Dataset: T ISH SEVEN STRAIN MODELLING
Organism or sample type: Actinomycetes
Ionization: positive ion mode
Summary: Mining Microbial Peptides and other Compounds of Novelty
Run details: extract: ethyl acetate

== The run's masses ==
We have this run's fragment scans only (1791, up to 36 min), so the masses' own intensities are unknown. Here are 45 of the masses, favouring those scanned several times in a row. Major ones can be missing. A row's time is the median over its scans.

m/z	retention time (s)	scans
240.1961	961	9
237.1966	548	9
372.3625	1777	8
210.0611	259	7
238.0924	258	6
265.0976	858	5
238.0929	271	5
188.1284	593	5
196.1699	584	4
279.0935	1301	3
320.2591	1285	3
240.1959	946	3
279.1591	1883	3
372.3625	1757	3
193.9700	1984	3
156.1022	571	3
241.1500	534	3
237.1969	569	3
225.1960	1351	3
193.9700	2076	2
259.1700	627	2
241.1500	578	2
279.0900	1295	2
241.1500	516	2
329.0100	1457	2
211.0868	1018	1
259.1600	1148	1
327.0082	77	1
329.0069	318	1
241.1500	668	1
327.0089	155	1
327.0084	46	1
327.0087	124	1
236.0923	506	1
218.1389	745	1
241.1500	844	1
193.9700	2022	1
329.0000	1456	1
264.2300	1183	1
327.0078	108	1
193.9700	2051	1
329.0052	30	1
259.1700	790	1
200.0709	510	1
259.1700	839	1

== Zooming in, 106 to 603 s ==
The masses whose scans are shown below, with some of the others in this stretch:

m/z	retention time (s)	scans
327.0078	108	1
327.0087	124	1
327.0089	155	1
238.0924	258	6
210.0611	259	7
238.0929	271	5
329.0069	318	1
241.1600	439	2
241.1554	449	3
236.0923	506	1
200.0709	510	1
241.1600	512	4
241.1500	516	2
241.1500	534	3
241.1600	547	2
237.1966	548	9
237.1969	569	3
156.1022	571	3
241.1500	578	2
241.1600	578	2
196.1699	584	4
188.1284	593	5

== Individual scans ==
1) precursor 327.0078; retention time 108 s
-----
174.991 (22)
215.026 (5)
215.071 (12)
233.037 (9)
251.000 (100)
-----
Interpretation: Ion formula probably C9H19Cl3O4P+.

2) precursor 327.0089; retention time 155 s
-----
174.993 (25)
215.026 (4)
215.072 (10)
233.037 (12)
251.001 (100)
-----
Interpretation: Ranked ion formulas (unconfirmed): C14H10Cl2FN2O2+ 0.77. If right, neutral C14H9Cl2FN2O2, [M+H]+.

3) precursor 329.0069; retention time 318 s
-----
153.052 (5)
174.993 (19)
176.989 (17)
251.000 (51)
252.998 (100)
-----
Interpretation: Ranked ion formulas (unconfirmed): C11H9N2O8S+ 0.57. If right, neutral C11H8N2O8S, [M+H]+.

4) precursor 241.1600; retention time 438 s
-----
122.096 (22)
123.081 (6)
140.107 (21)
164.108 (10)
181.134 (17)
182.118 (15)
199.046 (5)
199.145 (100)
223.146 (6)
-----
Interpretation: Low-mass fragments fit 123.081 C8H11O+.

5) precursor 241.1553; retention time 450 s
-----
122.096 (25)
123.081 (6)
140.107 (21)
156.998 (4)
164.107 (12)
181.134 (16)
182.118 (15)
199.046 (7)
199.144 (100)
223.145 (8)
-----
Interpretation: Ion C12H21N2O3+, likely [M+H]+ of C12H20N2O3; structure open.
Peak formulas, by exact mass:
- 122.096 = C8H12N+
- 123.081 = C8H11O+
- 164.107 = C10H14NO+ loss of C2H7NO2
- 199.144 = C10H19N2O2+ loss of C2H2O
- 223.145 = C12H19N2O2+ loss of H2O

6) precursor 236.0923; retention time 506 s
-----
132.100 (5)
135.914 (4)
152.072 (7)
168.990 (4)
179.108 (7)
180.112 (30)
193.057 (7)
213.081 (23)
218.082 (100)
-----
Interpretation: Ion formula probably C12H14NO4+.
Peak formulas, by exact mass:
- 218.082 = C12H12NO3+ loss of H2O

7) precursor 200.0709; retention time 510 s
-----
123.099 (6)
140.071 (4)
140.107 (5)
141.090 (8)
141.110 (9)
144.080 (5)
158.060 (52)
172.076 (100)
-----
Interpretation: Ion formula C12H10NO2+; adduct and structure open.
Peak formulas, by exact mass:
- 144.080 = C10H10N+ loss of C2O2
- 158.060 = C10H8NO+ loss of C2H2O
- 172.076 = C11H10NO+ loss of CO

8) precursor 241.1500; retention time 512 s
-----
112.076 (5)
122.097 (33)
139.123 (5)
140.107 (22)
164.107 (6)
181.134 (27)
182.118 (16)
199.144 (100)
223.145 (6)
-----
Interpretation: Low-mass fragments fit 122.097 C8H12N+.

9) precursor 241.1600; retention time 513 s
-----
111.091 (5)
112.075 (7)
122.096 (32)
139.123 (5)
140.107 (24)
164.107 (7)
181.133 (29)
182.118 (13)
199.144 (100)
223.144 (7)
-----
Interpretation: No annotation.

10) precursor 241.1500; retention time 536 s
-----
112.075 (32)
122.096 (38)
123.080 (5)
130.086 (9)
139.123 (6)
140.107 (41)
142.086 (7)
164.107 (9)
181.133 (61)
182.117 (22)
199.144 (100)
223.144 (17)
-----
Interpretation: No annotation.

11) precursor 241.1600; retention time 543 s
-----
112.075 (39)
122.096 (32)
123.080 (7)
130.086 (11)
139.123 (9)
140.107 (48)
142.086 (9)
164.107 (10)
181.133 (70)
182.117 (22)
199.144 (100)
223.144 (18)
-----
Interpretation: Unknown.

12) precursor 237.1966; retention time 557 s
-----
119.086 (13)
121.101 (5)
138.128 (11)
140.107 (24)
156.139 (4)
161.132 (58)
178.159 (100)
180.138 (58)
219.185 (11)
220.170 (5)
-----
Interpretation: Ion formula probably C14H25N2O+.
Peak formulas, by exact mass:
- 119.086 = C9H11+
- 121.101 = C9H13+
- 138.128 = C9H16N+ loss of C5H9NO
- 156.139 = C9H18NO+ loss of C5H7N
- 161.132 = C12H17+ loss of C2H8N2O
- 178.159 = C12H20N+ loss of C2H5NO
- 180.138 = C11H18NO+ loss of C3H7N
- 219.185 = C14H23N2+ loss of H2O
- 220.170 = C14H22NO+ loss of NH3

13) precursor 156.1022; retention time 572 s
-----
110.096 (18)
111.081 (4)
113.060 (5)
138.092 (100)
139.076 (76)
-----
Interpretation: Ion C8H14NO2+, likely [M+H]+ of C8H13NO2; structure open.
Peak formulas, by exact mass:
- 110.096 = C7H12N+ loss of CH2O2
- 111.081 = C7H11O+ loss of CH3NO
- 113.060 = C6H9O2+ loss of C2H5N
- 138.092 = C8H12NO+ loss of H2O
- 139.076 = C8H11O2+ loss of NH3

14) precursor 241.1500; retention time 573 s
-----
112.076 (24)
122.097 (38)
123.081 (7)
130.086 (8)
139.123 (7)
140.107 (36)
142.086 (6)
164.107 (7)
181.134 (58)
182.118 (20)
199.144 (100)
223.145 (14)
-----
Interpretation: Low-mass fragments fit 122.097 C8H12N+.

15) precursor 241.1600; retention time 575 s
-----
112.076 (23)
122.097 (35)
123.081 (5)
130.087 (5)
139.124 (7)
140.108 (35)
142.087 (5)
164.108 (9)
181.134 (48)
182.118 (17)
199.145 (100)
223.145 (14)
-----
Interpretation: Low-mass fragments fit 123.081 C8H11O+.

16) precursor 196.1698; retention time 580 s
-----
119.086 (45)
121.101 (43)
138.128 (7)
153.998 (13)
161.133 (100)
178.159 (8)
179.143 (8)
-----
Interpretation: Ion formula C12H22NO+; adduct and structure open.
Peak formulas, by exact mass:
- 119.086 = C9H11+
- 121.101 = C9H13+ loss of C3H9NO
- 138.128 = C9H16N+ loss of C3H6O
- 161.133 = C12H17+ loss of H2O + NH3
- 178.159 = C12H20N+ loss of H2O
- 179.143 = C12H19O+ loss of NH3

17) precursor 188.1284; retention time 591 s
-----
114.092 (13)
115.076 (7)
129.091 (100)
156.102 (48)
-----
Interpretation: Ion C9H18NO3+, likely [M+H]+ of C9H17NO3; structure open.
Peak formulas, by exact mass:
- 114.092 = C6H12NO+ loss of C3H6O2
- 115.076 = C6H11O2+ loss of C3H7NO
- 129.091 = C7H13O2+ loss of C2H5NO
- 156.102 = C8H14NO2+ loss of CH4O

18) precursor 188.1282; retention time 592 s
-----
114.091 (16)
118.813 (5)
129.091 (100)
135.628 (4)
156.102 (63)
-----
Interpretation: Ion C9H18NO3+, likely [M+H]+ of C9H17NO3; structure open.
Peak formulas, by exact mass:
- 114.091 = C6H12NO+ loss of C3H6O2
- 129.091 = C7H13O2+ loss of C2H5NO
- 156.102 = C8H14NO2+ loss of CH4O

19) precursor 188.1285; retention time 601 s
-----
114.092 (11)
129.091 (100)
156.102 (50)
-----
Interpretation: Ion C9H18NO3+, likely [M+H]+ of C9H17NO3; structure open.
Peak formulas, by exact mass:
- 114.092 = C6H12NO+ loss of C3H6O2
- 129.091 = C7H13O2+ loss of C2H5NO
- 156.102 = C8H14NO2+ loss of CH4O

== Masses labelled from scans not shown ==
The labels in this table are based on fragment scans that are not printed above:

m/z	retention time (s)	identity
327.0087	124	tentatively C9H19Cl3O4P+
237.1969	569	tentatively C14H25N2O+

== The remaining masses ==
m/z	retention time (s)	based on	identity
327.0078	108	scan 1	tentatively C9H19Cl3O4P+
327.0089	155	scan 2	unassigned
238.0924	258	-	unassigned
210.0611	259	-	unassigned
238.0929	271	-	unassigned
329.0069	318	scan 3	unassigned
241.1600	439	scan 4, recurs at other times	unassigned (perhaps background, or a peak's tail)
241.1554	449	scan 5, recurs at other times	probably C12H20N2O3 [M+H]+ (perhaps background, or a peak's tail)
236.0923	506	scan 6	tentatively C12H14NO4+
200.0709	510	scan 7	C12H10NO2+
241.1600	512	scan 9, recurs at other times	unassigned (perhaps background, or a peak's tail)
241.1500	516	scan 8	unassigned
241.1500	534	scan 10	unassigned
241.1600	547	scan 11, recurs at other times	unassigned (perhaps background, or a peak's tail)
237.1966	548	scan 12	tentatively C14H25N2O+
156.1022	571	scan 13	probably C8H13NO2 [M+H]+
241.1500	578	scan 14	unassigned
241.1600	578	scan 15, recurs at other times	unassigned (perhaps background, or a peak's tail)
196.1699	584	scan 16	C12H22NO+
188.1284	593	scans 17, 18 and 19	probably C9H17NO3 [M+H]+